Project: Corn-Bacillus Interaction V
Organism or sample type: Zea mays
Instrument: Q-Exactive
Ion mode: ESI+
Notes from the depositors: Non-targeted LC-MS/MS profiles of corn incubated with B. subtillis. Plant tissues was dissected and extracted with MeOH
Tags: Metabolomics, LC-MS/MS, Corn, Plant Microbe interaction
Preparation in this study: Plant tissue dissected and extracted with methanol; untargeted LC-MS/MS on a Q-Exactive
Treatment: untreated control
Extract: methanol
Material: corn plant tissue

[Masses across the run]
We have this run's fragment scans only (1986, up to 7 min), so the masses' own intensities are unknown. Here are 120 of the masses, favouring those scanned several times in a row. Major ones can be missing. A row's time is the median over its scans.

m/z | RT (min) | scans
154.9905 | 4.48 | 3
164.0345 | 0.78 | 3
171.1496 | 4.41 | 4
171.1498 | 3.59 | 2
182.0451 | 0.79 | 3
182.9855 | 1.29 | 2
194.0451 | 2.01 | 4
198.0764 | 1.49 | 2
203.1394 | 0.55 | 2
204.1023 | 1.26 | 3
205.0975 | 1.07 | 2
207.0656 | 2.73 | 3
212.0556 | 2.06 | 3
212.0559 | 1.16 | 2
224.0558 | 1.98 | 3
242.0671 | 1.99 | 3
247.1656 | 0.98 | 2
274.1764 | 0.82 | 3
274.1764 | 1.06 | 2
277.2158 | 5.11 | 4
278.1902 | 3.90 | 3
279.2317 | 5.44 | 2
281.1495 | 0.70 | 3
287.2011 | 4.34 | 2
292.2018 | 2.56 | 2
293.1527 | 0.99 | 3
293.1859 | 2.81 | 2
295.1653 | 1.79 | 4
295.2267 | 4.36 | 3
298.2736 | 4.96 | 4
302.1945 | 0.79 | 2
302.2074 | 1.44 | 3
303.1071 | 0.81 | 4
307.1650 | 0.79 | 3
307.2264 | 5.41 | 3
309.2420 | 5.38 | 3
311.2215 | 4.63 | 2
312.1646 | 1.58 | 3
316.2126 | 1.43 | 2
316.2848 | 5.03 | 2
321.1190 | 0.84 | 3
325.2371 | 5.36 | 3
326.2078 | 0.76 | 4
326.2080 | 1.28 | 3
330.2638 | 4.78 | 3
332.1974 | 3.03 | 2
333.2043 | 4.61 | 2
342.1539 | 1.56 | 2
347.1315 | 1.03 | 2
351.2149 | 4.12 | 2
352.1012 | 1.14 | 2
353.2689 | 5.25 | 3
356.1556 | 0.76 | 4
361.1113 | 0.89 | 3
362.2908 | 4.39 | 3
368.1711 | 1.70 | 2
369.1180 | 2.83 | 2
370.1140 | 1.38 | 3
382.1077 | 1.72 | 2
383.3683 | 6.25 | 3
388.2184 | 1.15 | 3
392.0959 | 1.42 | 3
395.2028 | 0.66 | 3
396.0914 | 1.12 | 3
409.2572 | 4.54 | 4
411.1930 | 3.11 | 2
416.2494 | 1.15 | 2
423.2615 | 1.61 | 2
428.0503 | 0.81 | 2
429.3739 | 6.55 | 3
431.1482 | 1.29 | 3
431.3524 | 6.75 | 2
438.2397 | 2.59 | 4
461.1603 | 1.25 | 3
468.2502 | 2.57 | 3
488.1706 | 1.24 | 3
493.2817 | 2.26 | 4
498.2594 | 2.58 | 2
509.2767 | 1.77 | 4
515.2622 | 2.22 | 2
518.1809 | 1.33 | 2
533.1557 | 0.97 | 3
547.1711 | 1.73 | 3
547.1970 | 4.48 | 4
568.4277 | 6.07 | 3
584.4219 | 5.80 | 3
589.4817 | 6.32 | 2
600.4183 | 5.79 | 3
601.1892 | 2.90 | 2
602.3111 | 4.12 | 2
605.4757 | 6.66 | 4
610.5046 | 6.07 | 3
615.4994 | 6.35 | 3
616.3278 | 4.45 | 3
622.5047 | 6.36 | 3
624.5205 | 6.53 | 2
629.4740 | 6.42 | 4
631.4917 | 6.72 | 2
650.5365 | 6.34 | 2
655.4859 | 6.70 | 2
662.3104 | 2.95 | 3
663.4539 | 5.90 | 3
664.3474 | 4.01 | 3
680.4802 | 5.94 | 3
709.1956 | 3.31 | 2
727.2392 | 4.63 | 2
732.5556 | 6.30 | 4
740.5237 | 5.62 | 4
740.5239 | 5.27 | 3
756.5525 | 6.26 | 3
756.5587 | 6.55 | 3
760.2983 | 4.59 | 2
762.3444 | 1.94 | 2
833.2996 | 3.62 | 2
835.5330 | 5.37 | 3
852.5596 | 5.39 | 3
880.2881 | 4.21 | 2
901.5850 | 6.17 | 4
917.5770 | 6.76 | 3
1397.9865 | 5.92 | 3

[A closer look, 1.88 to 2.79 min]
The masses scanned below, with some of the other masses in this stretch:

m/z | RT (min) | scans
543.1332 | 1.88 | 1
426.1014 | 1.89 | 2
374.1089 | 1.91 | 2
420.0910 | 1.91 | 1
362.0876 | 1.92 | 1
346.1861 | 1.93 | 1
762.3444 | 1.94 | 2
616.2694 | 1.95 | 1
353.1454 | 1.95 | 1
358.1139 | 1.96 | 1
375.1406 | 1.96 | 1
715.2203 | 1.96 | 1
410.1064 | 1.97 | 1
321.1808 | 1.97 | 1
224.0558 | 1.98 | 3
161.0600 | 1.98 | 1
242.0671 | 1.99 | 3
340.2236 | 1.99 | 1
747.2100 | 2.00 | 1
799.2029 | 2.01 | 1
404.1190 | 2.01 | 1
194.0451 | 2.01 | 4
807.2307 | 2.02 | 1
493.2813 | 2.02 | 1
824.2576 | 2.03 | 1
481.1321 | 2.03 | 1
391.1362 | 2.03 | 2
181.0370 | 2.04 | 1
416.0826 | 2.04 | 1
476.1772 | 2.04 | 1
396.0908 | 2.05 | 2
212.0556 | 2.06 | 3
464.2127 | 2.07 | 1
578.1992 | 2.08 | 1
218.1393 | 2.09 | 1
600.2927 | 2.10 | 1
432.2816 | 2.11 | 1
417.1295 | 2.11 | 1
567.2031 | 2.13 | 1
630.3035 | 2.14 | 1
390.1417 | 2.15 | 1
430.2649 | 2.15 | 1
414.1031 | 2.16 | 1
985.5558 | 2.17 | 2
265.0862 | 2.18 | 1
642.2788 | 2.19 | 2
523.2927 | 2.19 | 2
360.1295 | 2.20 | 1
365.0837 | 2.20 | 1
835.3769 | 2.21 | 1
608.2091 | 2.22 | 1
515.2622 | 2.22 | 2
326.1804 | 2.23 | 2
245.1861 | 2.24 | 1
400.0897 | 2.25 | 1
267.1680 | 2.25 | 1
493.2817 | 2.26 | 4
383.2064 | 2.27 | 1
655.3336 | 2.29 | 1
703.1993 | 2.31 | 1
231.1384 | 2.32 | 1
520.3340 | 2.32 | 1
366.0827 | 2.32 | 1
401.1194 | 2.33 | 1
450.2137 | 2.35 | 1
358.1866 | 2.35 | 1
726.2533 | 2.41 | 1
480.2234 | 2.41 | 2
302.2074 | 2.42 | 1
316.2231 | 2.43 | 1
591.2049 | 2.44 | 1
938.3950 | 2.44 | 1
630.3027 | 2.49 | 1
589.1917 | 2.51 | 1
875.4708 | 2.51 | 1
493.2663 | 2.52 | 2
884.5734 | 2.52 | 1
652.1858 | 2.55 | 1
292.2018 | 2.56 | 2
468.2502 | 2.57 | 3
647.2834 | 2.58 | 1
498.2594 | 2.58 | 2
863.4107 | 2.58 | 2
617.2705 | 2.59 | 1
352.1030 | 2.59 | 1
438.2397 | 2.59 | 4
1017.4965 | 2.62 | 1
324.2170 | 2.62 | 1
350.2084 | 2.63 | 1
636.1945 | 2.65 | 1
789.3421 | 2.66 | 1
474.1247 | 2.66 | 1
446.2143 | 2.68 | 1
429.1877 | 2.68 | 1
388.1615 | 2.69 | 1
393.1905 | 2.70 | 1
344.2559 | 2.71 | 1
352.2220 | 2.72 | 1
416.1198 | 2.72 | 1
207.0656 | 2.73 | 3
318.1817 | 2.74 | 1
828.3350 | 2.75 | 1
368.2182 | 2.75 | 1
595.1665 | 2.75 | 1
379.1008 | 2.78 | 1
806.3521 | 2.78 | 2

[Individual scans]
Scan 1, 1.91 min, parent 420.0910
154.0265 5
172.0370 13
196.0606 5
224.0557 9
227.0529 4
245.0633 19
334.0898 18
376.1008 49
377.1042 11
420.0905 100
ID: C17H19NNaO10+; most likely C17H19NO10 as [M+Na]+. No structure assigned. Confidence 0.94.
Peak formulas, by exact mass: 420.0905 = C17H19NNaO10+ (precursor) | 376.1008 = C16H19NNaO8+ (loss of CO2) | 334.0898 = C14H17NNaO7+ (loss of C3H2O3) | 245.0633 = C8H14NaO7+ (loss of C9H5NO3) | 227.0529 = C8H12NaO6+ (loss of C9H7NO4) | 224.0557 = C10H10NO5+ (loss of C7H9NaO5) | 196.0606 = C9H10NO4+ | 172.0370 = C8H7NNaO2+ | 154.0265 = C8H5NNaO+
Possible structures for C17H19NO10 [M+Na]+ (probability): O=C(O)CC(=O)OCC1OC(OC2C(O)=Nc3ccccc32)C(O)C(O)C1O (in silico) (0.11) | O=C(O)CC(=O)OCC1OC(Oc2cc3cc[nH]c3cc2O)C(O)C(O)C1O (0.11) | something else (0.78)

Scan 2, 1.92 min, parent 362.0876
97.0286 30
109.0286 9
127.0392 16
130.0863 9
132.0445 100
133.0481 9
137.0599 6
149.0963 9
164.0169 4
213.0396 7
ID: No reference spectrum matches. Ranked ion formulas (unconfirmed): C17H16NO8+, score 0.78; C12H21NNaO8S+, score 0.16. Assuming C17H16NO8+: peaks explained: 213.0396 C9H9O6+, 137.0599 C8H9O2+, 127.0392 C6H7O3+, 109.0286 C6H5O2+, 97.0286 C5H5O2+.

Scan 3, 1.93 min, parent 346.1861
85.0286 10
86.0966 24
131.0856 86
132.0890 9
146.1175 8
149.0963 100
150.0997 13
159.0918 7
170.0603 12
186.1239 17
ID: The ion is C16H28NO7+. Confidence 0.98.
Peak formulas, by exact mass: 170.0603 = C11H8NO+ | 149.0963 = C10H13O+ (loss of C6H15NO6) | 131.0856 = C10H11+ | 85.0286 = C4H5O2+

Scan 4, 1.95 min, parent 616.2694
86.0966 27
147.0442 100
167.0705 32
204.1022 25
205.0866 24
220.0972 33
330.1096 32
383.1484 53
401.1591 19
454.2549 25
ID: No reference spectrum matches. Formula: undetermined. By mass alone: 86.0966 C5H12N+. Possible markers: 86.0966 (leucine or isoleucine immonium).

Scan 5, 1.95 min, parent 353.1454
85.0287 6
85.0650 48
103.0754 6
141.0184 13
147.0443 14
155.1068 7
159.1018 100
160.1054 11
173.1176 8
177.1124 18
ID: C14H25O10+; most likely C14H24O10 as [M+H]+. No structure assigned. Confidence 0.93.
Peak formulas, by exact mass: 177.1124 = C8H17O4+ (loss of C6H8O6) | 173.1176 = C9H17O3+ (loss of C5H8O7) | 159.1018 = C8H15O3+ (loss of C6H10O7) | 155.1068 = C9H15O2+ (loss of C5H10O8) | 147.0443 = C9H7O2+ | 141.0184 = C6H5O4+ | 103.0754 = C5H11O2+ | 85.0650 = C5H9O+ | 85.0287 = C4H5O2+

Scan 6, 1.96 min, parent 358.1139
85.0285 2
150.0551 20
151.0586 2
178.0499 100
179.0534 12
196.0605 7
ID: [M+H]+ of C15H19NO9; probably HMBOA + O-Hex, COc1ccc2c(c1)OC(OC1OC(CO)C(O)C(O)C1O)C(=O)N2 or a near isomer. Confidence 0.75.
Peak formulas, by exact mass: 196.0605 = C9H10NO4+ (loss of C6H10O5) | 178.0499 = C9H8NO3+ (loss of C6H12O6) | 150.0551 = C8H8NO2+

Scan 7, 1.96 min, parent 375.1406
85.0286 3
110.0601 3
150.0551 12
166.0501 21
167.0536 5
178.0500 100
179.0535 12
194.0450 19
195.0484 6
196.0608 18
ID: Elutes with scan 6, and the two masses fit one molecule, C15H19NO9, as [M+H]+ there and [M+NH4]+ here. That would make the ion C15H23N2O9+.
Peak formulas, by exact mass: 196.0608 = C9H10NO4+ (loss of C6H13NO5) | 194.0450 = C9H8NO4+ (loss of C6H15NO5) | 178.0500 = C9H8NO3+ (loss of C6H15NO6) | 166.0501 = C8H8NO3+ | 150.0551 = C8H8NO2+
Possible structures for C15H19NO9 [M+NH4]+ (probability): HMBOA + O-Hex, COc1ccc2c(c1)OC(OC1OC(CO)C(O)C(O)C1O)C(=O)N2 (0.40) | COc1ccc2c(c1)OC(C1OC(CO)C(O)C(O)C1O)C(=O)N2O (0.03) | something else (0.57)

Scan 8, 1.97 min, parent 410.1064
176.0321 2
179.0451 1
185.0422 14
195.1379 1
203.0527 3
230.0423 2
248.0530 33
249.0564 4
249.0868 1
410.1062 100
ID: The ion is C16H21NNaO10+. May be an in-source fragment. Confidence 0.98.
Peak formulas, by exact mass: 410.1062 = C16H21NNaO10+ (precursor) | 248.0530 = C10H11NNaO5+ (loss of C6H10O5) | 230.0423 = C10H9NNaO4+ (loss of C6H12O6) | 203.0527 = C6H12NaO6+ | 195.1379 = C12H19O2+ | 185.0422 = C6H10NaO5+ | 176.0321 = C7H7NNaO3+

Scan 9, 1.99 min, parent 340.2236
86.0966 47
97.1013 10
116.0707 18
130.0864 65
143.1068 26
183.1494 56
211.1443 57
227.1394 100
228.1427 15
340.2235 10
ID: C17H30N3O4+; most likely C17H29N3O4 as [M+H]+. No structure assigned. Confidence 0.98.
Peak formulas, by exact mass: 340.2235 = C17H30N3O4+ (precursor) | 227.1394 = C11H19N2O3+ (loss of C6H11NO) | 211.1443 = C11H19N2O2+ (loss of C6H11NO2) | 183.1494 = C10H19N2O+ (loss of C7H11NO3) | 143.1068 = C8H15O2+ (loss of C9H15N3O2) | 130.0864 = C6H12NO2+ | 116.0707 = C5H10NO2+ | 97.1013 = C7H13+ | 86.0966 = C5H12N+
Possible structures for C17H29N3O4 [M+H]+ (probability): COC(=O)C1CCCN1C(=O)C1CCCN1C(=O)C(N)CC(C)C (in silico) (0.11) | something else (0.89)

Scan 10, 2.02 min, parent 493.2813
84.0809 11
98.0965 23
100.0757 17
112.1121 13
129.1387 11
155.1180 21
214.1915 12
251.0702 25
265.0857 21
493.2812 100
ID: C28H37N4O4+; most likely C28H36N4O4 as [M+H]+. No structure assigned. Confidence 0.98.
Peak formulas, by exact mass: 493.2812 = C28H37N4O4+ (precursor) | 265.0857 = C17H13O3+ | 251.0702 = C16H11O3+ | 214.1915 = C11H24N3O+ | 155.1180 = C8H15N2O+ | 129.1387 = C7H17N2+ | 112.1121 = C7H14N+ | 100.0757 = C5H10NO+ | 98.0965 = C6H12N+ | 84.0809 = C5H10N+
Possible structures for C28H36N4O4 [M+H]+ (probability): O=C1C2c3cc(ccc3OC2c2ccc(O)cc2)C2CC(O)=NCCCN1CCCCNCCCN2 (0.28) | O=C1CC2NCCCNCCCCN(CCCN1)C(=O)C=Cc1ccc(O)c(c1)Oc1ccc2cc1 (0.17) | O=C1CC2NCCCCNCCCN(CCCN1)C(=O)C1c3cc2ccc3OC1c1ccc(O)cc1 (0.05) | O=C1CC2NCCCNCCCCN(CCCN1)C(=O)C1c3c(cccc32)OC1c1ccc(O)cc1 (0.04) | something else (0.46)

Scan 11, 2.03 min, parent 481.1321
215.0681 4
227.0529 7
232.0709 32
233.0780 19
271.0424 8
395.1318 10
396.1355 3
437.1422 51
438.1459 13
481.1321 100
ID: C20H26NaO12+; most likely C20H26O12 as [M+Na]+. No structure assigned. Confidence 0.98.
Peak formulas, by exact mass: 481.1321 = C20H26NaO12+ (precursor) | 437.1422 = C19H26NaO10+ (loss of CO2) | 395.1318 = C17H24NaO9+ (loss of C3H2O3) | 271.0424 = C9H12NaO8+ | 233.0780 = C11H14NaO4+ | 232.0709 = C11H13NaO4+• | 227.0529 = C8H12NaO6+ | 215.0681 = C11H12NaO3+
Possible structures for C20H26O12 [M+Na]+ (probability): COc1cc(C=CCO)cc(OC)c1OC1OC(COC(=O)CC(=O)O)C(O)C(O)C1O (in silico) (0.19) | something else (0.81)

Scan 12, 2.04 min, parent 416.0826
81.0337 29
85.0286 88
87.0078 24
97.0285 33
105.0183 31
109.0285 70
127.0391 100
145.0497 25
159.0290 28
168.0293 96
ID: Tentative composition C16H18NO12+. Confidence 0.81.
Peak formulas, by exact mass: 168.0293 = C7H6NO4+ | 159.0290 = C6H7O5+ | 145.0497 = C6H9O4+ | 127.0391 = C6H7O3+ | 109.0285 = C6H5O2+ | 105.0183 = C3H5O4+ | 97.0285 = C5H5O2+ | 87.0078 = C3H3O3+ | 85.0286 = C4H5O2+ | 81.0337 = C5H5O+

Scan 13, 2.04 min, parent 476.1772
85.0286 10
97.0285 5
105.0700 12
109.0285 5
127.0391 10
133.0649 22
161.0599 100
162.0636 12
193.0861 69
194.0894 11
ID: Elutes with scan 11, and together they fit one molecule, C20H26O12, as [M+Na]+ there and [M+NH4]+ here. The ion is then C20H30NO12+.
Peak formulas, by exact mass: 193.0861 = C11H13O3+ | 161.0599 = C10H9O2+ | 133.0649 = C9H9O+ | 127.0391 = C6H7O3+ | 109.0285 = C6H5O2+ | 105.0700 = C8H9+ | 97.0285 = C5H5O2+ | 85.0286 = C4H5O2+
Possible structures for C20H26O12 [M+NH4]+ (probability): COc1cc(C=CCO)cc(OC)c1OC1OC(COC(=O)CC(=O)O)C(O)C(O)C1O (in silico) (0.20) | something else (0.80)

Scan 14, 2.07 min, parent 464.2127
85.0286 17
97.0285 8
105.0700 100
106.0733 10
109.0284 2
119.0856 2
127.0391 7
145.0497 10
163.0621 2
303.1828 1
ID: C20H34NO11+; most likely C20H30O11 as [M+NH4]+. No structure assigned. Confidence 1.00.
Peak formulas, by exact mass: 145.0497 = C6H9O4+ | 127.0391 = C6H7O3+ | 105.0700 = C8H9+ | 97.0285 = C5H5O2+ | 85.0286 = C4H5O2+
Possible structures for C20H30O11 [M+NH4]+ (probability): CC(OC1OC(COC2OC(CO)C(O)C(O)C2O)C(O)C(O)C1O)c1ccccc1 (0.10) | something else (0.90)

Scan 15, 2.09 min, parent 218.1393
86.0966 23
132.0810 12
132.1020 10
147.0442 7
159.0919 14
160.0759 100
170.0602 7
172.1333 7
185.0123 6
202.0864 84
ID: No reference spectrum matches. Formula: undetermined. Mass differences fit C5H8O4 to 86.0966. By mass alone: 159.0919 C10H11N2+, 86.0966 C5H12N+. Possible markers: 86.0966 (leucine or isoleucine immonium).

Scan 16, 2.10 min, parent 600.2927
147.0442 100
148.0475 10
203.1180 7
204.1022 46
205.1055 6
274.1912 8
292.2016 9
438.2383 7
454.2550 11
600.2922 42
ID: Level 3: related to the [M+H]+ ion of Dicoumaroyl Spermidine, O=C(C=Cc1ccc(O)cc1)NCCCCNCCCNC(=O)C=Cc1ccc(O)cc1, with +C6H10O5 (+162.0528 Da). So [M+H]+ of C31H41N3O9. Treat the relationship as a lead only.
Peak formulas, by exact mass: 600.2922 = C31H42N3O9+ (precursor) | 454.2550 = C22H36N3O7+ (loss of C9H6O2) | 438.2383 = C25H32N3O4+ (loss of C6H10O5) | 292.2016 = C16H26N3O2+ | 274.1912 = C16H24N3O+ | 204.1022 = C12H14NO2+ | 203.1180 = C12H15N2O+ | 147.0442 = C9H7O2+

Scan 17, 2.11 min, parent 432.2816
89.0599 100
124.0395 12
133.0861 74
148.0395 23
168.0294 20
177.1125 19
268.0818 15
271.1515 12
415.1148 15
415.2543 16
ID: The ion is C18H42NO10+. Confidence 1.00.
Peak formulas, by exact mass: 415.2543 = C18H39O10+ (loss of NH3) | 177.1125 = C8H17O4+ | 168.0294 = C7H6NO4+ | 133.0861 = C6H13O3+ | 89.0599 = C4H9O2+

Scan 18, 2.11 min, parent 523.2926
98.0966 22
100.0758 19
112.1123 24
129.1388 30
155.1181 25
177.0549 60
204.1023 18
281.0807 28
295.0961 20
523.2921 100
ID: C29H39N4O5+; most likely C29H38N4O5 as [M+H]+. No structure assigned. This scan alone may not settle the call. Confidence 0.88.
Peak formulas, by exact mass: 523.2921 = C29H39N4O5+ (precursor) | 295.0961 = C18H15O4+ | 281.0807 = C17H13O4+ | 204.1023 = C12H14NO2+ | 177.0549 = C10H9O3+ | 155.1181 = C8H15N2O+ | 129.1388 = C7H17N2+ | 112.1123 = C7H14N+ | 100.0758 = C5H10NO+ | 98.0966 = C6H12N+
Possible structures for C29H38N4O5 [M+H]+ (probability): Ephedradine B, COc1cc(C2Oc3ccc4cc3C2C(=O)N2CCCCNCCCNC4CC(O)=NCCC2)ccc1O (0.09) | COc1cc2cc3c1OC(c1ccc(O)cc1)C3C(=O)N1CCCCNCCCNC2CC(=O)NCCC1 (0.05) | COc1ccc(C2Oc3c(O)cc4cc3C2C(=O)N2CCCCNCCCNC4CC(=O)NCCC2)cc1 (in silico) (0.04) | something else (0.82)

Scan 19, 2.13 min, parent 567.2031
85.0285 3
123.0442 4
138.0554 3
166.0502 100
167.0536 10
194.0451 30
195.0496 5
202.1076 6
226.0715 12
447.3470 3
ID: C22H35N2O15+; most likely C22H31NO15 as [M+NH4]+. No structure assigned. Confidence 0.98. Likely class: Benzoxazines.
Peak formulas, by exact mass: 226.0715 = C10H12NO5+ | 202.1076 = C9H16NO4+ | 194.0451 = C9H8NO4+ | 166.0502 = C8H8NO3+
Possible structures for C22H31NO15 [M+NH4]+ (probability): COc1ccc2c(c1)OC(OC1OC(CO)C(O)C(OC3OC(CO)C(O)C(O)C3O)C1O)C(=O)N2OC (in silico) (0.07) | COc1ccc2c(c1)OC(OC1OC(COC3OC(CO)C(O)C(O)C3O)C(O)C(O)C1O)C(=O)N2OC (in silico) (0.05) | COc1ccc2c(c1)OC(OC1OC(CO)C(OC3OC(CO)C(O)C(O)C3O)C(O)C1O)C(=O)N2OC (in silico) (0.04) | something else (0.84)

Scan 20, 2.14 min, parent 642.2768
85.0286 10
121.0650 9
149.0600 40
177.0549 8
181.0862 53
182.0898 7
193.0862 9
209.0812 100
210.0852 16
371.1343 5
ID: C30H44NO14+; most likely C30H40O14 as [M+NH4]+. No structure assigned. Confidence 0.99.
Peak formulas, by exact mass: 371.1343 = C17H23O9+ | 209.0812 = C11H13O4+ | 193.0862 = C11H13O3+ | 181.0862 = C10H13O3+ | 177.0549 = C10H9O3+ | 149.0600 = C9H9O2+ | 121.0650 = C8H9O+ | 85.0286 = C4H5O2+

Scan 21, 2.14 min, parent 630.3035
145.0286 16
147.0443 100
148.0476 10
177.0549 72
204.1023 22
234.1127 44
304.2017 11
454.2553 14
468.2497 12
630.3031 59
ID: C32H44N3O10+; most likely C32H43N3O10 as [M+H]+. No structure assigned. Confidence 1.00.
Peak formulas, by exact mass: 630.3031 = C32H44N3O10+ (precursor) | 468.2497 = C26H34N3O5+ (loss of C6H10O5) | 454.2553 = C22H36N3O7+ (loss of C10H8O3) | 304.2017 = C17H26N3O2+ | 234.1127 = C13H16NO3+ | 204.1023 = C12H14NO2+ | 177.0549 = C10H9O3+ | 147.0443 = C9H7O2+ | 145.0286 = C9H5O2+

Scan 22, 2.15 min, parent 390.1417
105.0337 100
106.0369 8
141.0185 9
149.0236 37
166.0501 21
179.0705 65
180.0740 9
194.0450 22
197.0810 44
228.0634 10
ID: Tentative composition C16H24NO10+. Confidence 0.90. Likely class: Organooxygen compounds. This scan alone may not settle the call.
Peak formulas, by exact mass: 197.0810 = C10H13O4+ (loss of C6H11NO6) | 194.0450 = C9H8NO4+ (loss of C7H16O6) | 179.0705 = C10H11O3+ | 166.0501 = C8H8NO3+ | 149.0236 = C8H5O3+ | 141.0185 = C6H5O4+ | 105.0337 = C7H5O+

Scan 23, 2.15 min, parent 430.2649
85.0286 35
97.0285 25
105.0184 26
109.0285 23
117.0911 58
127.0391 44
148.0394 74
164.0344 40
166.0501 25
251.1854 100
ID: The ion is C18H40NO10+. Confidence 0.98.
Peak formulas, by exact mass: 251.1854 = C12H27O5+ (loss of C6H13NO5) | 166.0501 = C8H8NO3+ | 164.0344 = C8H6NO3+ | 127.0391 = C6H7O3+ | 117.0911 = C6H13O2+ | 109.0285 = C6H5O2+ | 105.0184 = C3H5O4+ | 97.0285 = C5H5O2+ | 85.0286 = C4H5O2+

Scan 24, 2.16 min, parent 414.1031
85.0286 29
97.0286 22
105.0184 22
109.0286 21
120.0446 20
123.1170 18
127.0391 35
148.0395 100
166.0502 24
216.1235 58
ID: The ion is best explained as C17H20NO11+.
Peak formulas, by exact mass: 166.0502 = C8H8NO3+ | 127.0391 = C6H7O3+ | 123.1170 = C9H15+ | 109.0286 = C6H5O2+ | 105.0184 = C3H5O4+ | 97.0286 = C5H5O2+ | 85.0286 = C4H5O2+

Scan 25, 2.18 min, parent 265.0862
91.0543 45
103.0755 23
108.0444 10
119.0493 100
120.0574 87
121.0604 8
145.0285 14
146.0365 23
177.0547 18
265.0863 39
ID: Tentative composition C17H13O3+. Confidence 0.59.
Peak formulas, by exact mass: 265.0863 = C17H13O3+ (precursor) | 177.0547 = C10H9O3+ (loss of C7H4) | 146.0365 = C9H6O2+• | 145.0285 = C9H5O2+ (loss of C8H8O) | 120.0574 = C8H8O+• | 119.0493 = C8H7O+ (loss of C9H6O2) | 91.0543 = C7H7+ (loss of C10H6O3)

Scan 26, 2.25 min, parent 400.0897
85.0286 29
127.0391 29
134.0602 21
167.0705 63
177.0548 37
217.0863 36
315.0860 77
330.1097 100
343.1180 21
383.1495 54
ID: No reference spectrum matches. Formula: undetermined. By mass alone: 85.0286 C4H5O2+.

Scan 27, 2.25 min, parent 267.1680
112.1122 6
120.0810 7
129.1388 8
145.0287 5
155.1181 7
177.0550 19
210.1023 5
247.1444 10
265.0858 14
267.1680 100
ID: Tentative composition C12H24N2NaO3+. This ion alone may not settle the call.

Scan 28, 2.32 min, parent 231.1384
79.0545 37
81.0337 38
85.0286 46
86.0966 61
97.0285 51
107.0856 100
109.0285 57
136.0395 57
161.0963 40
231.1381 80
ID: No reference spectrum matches. Formula: undetermined. By mass alone: 109.0285 C6H5O2+, 107.0856 C8H11+, 86.0966 C5H12N+, 85.0286 C4H5O2+, 81.0337 C5H5O+, 79.0545 C6H7+. Possible markers: 86.0966 (leucine or isoleucine immonium).

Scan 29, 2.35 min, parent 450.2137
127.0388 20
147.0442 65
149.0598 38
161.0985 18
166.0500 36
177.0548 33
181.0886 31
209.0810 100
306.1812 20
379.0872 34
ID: The ion is C23H32NO8+. This scan alone may not settle the call. Confidence 0.91.
Peak formulas, by exact mass: 306.1812 = C18H26O4+• | 209.0810 = C11H13O4+ | 181.0886 = C13H11N+• | 177.0548 = C10H9O3+ | 166.0500 = C8H8NO3+ | 149.0598 = C9H9O2+ | 147.0442 = C9H7O2+ | 127.0388 = C6H7O3+

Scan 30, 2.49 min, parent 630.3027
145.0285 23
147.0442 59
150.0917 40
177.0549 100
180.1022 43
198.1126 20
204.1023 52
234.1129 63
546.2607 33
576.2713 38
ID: C32H44N3O10+; most likely C32H43N3O10 as [M+H]+. No structure assigned. Confidence 0.84.
Peak formulas, by exact mass: 576.2713 = C32H38N3O7+ (loss of 3 H2O) | 546.2607 = C31H36N3O6+ | 234.1129 = C13H16NO3+ | 204.1023 = C12H14NO2+ | 198.1126 = C10H16NO3+ | 180.1022 = C10H14NO2+ | 177.0549 = C10H9O3+ | 150.0917 = C9H12NO+ | 147.0442 = C9H7O2+ | 145.0285 = C9H5O2+

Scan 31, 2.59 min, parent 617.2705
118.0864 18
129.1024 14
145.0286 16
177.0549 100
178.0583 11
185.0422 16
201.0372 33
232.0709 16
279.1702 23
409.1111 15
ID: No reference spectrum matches. Formula: undetermined. By mass alone: 129.1024 C6H13N2O+, 118.0864 C5H12NO2+.

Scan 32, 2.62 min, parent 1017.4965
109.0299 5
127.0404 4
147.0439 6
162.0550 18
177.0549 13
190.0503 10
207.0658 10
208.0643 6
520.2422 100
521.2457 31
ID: The ion is C54H70N6NaO12+. This ion alone may not settle the call. Some main peaks are unassigned, so the spectrum may be mixed.

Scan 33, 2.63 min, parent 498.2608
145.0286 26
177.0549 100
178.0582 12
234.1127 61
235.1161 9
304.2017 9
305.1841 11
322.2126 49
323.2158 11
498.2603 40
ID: Putatively Di-feruloyl-spermidine (C27H35N3O6, [M+H]+): COc1cc(C=CC(=O)NCCCCNCCCNC(=O)C=Cc2ccc(O)c(OC)c2)ccc1O.
Peak formulas, by exact mass: 498.2603 = C27H36N3O6+ (precursor) | 322.2126 = C17H28N3O3+ (loss of C10H8O3) | 234.1127 = C13H16NO3+ from *CCCNC(=O)C=Cc1ccc(O)c(OC)c1 | 177.0549 = C10H9O3+ feruloyl acylium | 145.0286 = C9H5O2+

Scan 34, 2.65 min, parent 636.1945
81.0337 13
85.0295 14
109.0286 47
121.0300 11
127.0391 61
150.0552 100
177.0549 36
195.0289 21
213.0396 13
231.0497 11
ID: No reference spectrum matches. Formula: undetermined. By mass alone: 127.0391 C6H7O3+, 109.0286 C6H5O2+, 81.0337 C5H5O+.

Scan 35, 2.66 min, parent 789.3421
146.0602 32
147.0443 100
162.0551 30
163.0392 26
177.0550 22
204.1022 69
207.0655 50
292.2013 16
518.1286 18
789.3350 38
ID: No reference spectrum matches. Formula: undetermined.

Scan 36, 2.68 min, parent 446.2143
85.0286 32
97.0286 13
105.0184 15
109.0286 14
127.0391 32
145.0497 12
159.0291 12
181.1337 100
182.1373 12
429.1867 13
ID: Precursor ion composition C19H32N3O9+; no structure assigned.
Peak formulas, by exact mass: 429.1867 = C19H29N2O9+ (loss of NH3) | 181.1337 = C10H17N2O+ | 159.0291 = C6H7O5+ | 145.0497 = C6H9O4+ | 127.0391 = C6H7O3+ | 109.0286 = C6H5O2+ | 105.0184 = C3H5O4+ | 97.0286 = C5H5O2+ | 85.0286 = C4H5O2+

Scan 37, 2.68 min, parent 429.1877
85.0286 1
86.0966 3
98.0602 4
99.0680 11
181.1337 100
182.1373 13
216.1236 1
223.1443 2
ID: The ion is C19H29N2O9+. This ion alone may not settle the call. Confidence 0.92.
Peak formulas, by exact mass: 181.1337 = C10H17N2O+

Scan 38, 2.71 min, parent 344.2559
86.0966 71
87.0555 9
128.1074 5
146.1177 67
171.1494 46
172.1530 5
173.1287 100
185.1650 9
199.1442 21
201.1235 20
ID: C17H34N3O4+; most likely C17H33N3O4 as [M+H]+. No structure assigned. Confidence 0.93.
Peak formulas, by exact mass: 201.1235 = C9H17N2O3+ (loss of C8H17NO) | 199.1442 = C10H19N2O2+ (loss of C7H15NO2) | 185.1650 = C10H21N2O+ (loss of C7H13NO3) | 173.1287 = C8H17N2O2+ (loss of C9H17NO2) | 171.1494 = C9H19N2O+ (loss of C8H15NO3) | 146.1177 = C7H16NO2+ (loss of C10H18N2O2) | 128.1074 = C7H14NO+ | 87.0555 = C3H7N2O+ | 86.0966 = C5H12N+

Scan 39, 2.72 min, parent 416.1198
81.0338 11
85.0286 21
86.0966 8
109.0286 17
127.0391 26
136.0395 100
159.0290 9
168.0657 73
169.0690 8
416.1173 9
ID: C17H22NO11+; most likely C17H21NO11 as [M+H]+. No structure assigned. Confidence 0.97.
Peak formulas, by exact mass: 416.1173 = C17H22NO11+ (precursor) | 168.0657 = C8H10NO3+ | 159.0290 = C6H7O5+ | 136.0395 = C7H6NO2+ | 127.0391 = C6H7O3+ | 109.0286 = C6H5O2+ | 86.0966 = C5H12N+ | 85.0286 = C4H5O2+ | 81.0338 = C5H5O+

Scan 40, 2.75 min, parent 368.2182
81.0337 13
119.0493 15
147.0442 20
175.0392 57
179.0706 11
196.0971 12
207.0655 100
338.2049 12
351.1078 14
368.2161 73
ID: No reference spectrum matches. Ranked ion formulas (unconfirmed): C18H30N3O5+, score 0.20. By mass alone: 81.0337 C5H5O+.

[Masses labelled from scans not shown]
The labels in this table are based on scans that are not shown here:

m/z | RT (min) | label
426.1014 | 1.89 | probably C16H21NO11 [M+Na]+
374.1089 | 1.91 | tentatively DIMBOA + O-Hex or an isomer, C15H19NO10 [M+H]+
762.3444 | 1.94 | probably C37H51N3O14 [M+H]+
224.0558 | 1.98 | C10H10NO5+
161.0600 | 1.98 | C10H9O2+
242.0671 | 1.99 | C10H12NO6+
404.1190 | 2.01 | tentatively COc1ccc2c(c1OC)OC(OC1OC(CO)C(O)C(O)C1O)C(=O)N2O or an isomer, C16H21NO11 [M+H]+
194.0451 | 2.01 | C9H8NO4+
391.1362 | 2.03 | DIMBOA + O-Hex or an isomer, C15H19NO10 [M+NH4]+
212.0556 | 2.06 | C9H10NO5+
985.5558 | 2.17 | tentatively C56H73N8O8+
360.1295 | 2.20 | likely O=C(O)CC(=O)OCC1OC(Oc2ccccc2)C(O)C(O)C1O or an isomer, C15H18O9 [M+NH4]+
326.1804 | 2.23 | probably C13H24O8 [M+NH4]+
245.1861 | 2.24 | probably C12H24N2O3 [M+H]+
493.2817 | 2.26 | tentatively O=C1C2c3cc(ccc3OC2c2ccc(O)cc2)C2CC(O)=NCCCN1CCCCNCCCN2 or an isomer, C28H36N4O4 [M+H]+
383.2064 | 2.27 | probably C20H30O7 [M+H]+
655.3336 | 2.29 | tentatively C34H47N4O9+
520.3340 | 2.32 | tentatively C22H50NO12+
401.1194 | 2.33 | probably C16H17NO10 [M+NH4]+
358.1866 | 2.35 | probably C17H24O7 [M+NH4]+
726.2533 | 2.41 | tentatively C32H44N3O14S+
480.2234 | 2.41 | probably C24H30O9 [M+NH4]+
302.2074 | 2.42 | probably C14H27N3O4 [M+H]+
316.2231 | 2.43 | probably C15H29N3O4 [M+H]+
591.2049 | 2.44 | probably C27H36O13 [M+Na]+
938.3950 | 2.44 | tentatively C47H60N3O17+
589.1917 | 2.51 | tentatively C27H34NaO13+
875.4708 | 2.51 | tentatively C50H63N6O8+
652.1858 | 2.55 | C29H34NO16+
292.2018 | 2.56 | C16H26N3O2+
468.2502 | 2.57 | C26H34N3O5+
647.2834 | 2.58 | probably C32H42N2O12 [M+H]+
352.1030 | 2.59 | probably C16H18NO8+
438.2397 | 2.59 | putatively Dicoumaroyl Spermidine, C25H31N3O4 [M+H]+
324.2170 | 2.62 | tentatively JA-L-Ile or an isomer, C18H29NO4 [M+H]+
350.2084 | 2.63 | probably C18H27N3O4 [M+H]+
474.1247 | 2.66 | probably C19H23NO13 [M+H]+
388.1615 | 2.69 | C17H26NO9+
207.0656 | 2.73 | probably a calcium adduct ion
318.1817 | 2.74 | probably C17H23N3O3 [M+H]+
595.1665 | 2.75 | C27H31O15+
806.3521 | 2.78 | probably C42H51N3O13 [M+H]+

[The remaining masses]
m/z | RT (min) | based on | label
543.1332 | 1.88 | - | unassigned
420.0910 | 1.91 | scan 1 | probably C17H19NO10 [M+Na]+
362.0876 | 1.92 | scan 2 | unassigned
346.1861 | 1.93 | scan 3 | C16H28NO7+
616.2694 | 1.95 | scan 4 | unassigned
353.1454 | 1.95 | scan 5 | probably C14H24O10 [M+H]+
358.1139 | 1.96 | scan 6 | likely HMBOA + O-Hex or an isomer, C15H19NO9 [M+H]+
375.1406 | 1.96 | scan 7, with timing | probably [M+NH4]+ of the molecule that gives 358.1139 (likely HMBOA + O-Hex or an isomer)
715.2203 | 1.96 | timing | probably [2M+H]+ of the molecule that gives 358.1139 (likely HMBOA + O-Hex or an isomer)
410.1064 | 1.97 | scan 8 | C16H21NNaO10+
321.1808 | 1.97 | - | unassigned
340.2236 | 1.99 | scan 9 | probably C17H29N3O4 [M+H]+
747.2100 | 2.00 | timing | probably [2M+H]+ of the molecule that gives 391.1362 (DIMBOA + O-Hex or an isomer)
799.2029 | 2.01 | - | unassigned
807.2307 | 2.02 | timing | probably [2M+H]+ of the molecule that gives 404.1190 (C16H21NO11)
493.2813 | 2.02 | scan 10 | probably C28H36N4O4 [M+H]+
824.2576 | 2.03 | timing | probably [2M+NH4]+ of the molecule that gives 404.1190 (C16H21NO11)
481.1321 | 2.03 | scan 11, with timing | probably [M+Na]+ of the molecule that gives 476.1772 (C20H26O12)
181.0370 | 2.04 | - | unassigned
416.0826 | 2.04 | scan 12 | tentatively C16H18NO12+
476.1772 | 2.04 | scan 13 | probably C20H26O12 [M+NH4]+
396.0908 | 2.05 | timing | probably [M+Na]+ of the molecule that gives 391.1362 (DIMBOA + O-Hex or an isomer)
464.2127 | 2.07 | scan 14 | probably C20H30O11 [M+NH4]+
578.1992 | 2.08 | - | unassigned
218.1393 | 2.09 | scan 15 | unassigned
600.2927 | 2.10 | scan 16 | probably C31H41N3O9 [M+H]+
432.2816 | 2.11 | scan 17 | C18H42NO10+
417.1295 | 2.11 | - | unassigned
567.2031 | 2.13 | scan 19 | probably C22H31NO15 [M+NH4]+
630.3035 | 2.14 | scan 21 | probably C32H43N3O10 [M+H]+
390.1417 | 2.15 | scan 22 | tentatively C16H24NO10+
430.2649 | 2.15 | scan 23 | C18H40NO10+
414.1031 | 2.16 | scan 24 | C17H20NO11+
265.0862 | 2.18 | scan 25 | tentatively C17H13O3+
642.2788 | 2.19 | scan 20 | probably C30H40O14 [M+NH4]+
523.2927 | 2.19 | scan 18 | probably C29H38N4O5 [M+H]+
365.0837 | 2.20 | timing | probably [M+Na]+ of the molecule that gives 360.1295 (likely O=C(O)CC(=O)OCC1OC(Oc2ccccc2)C(O)C(O)C1O or an isomer)
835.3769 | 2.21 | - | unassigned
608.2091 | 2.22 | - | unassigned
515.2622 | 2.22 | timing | probably [M+Na]+ of the molecule that gives 493.2817 (C28H36N4O4)
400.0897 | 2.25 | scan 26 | unassigned
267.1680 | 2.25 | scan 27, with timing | probably [M+Na]+ of the molecule that gives 245.1861 (C12H24N2O3)
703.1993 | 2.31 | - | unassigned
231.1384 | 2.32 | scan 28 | unassigned
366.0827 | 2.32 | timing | probably [M+H-H2O]+ of the molecule that gives 401.1194 (C16H17NO10)
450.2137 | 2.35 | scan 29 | probably C23H32NO8+
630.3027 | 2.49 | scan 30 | probably C32H43N3O10 [M+H]+
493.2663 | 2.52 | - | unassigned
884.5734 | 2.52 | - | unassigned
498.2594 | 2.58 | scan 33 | putatively Di-feruloyl-spermidine, C27H35N3O6 [M+H]+
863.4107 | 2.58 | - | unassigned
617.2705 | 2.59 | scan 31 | unassigned
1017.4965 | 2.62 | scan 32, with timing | probably [2M+Na]+ of the molecule that gives 498.2594 (putatively Di-feruloyl-spermidine)
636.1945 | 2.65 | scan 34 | unassigned
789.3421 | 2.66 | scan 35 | unassigned
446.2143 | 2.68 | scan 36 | C19H32N3O9+
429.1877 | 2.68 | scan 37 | probably C19H29N2O9+
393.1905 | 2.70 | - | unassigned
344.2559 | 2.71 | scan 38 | probably C17H33N3O4 [M+H]+
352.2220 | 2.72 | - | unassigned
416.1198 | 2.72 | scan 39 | probably C17H21NO11 [M+H]+
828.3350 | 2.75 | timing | probably [M+Na]+ of the molecule that gives 806.3521 (C42H51N3O13)
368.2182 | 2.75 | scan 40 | unassigned
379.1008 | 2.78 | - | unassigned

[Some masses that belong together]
- At 1.96 min, 3 masses probably come from one molecule, likely HMBOA + O-Hex or an isomer (C15H19NO9): 358.1139 [M+H]+, 375.1406 [M+NH4]+ and 715.2203 [2M+H]+.
- At 2.01 min, 3 masses probably come from one molecule, tentatively COc1ccc2c(c1OC)OC(OC1OC(CO)C(O)C(O)C1O)C(=O)N2O or an isomer (C16H21NO11): 404.1190 [M+H]+, 807.2307 [2M+H]+ and 824.2576 [2M+NH4]+.
- At 2.03 min, 3 masses probably come from one molecule, DIMBOA + O-Hex or an isomer (C15H19NO10): 391.1362 [M+NH4]+, 396.0908 [M+Na]+ and 747.2100 [2M+H]+.
- At 2.04 min, 2 masses probably come from one molecule, C20H26O12: 476.1772 [M+NH4]+ and 481.1321 [M+Na]+.
- At 2.20 min, 2 masses probably come from one molecule, likely O=C(O)CC(=O)OCC1OC(Oc2ccccc2)C(O)C(O)C1O or an isomer (C15H18O9): 360.1295 [M+NH4]+ and 365.0837 [M+Na]+.
- At 2.24 min, 2 masses probably come from one molecule, C12H24N2O3: 245.1861 [M+H]+ and 267.1680 [M+Na]+.
- At 2.26 min, 2 masses probably come from one molecule, tentatively O=C1C2c3cc(ccc3OC2c2ccc(O)cc2)C2CC(O)=NCCCN1CCCCNCCCN2 or an isomer (C28H36N4O4): 493.2817 [M+H]+ and 515.2622 [M+Na]+.
- At 2.33 min, 2 masses probably come from one molecule, C16H17NO10: 401.1194 [M+NH4]+ and 366.0827 [M+H-H2O]+.
- At 2.58 min, 2 masses probably come from one molecule, putatively Di-feruloyl-spermidine (C27H35N3O6): 498.2594 [M+H]+ and 1017.4965 [2M+Na]+.
- At 2.78 min, 2 masses probably come from one molecule, C42H51N3O13: 806.3521 [M+H]+ and 828.3350 [M+Na]+.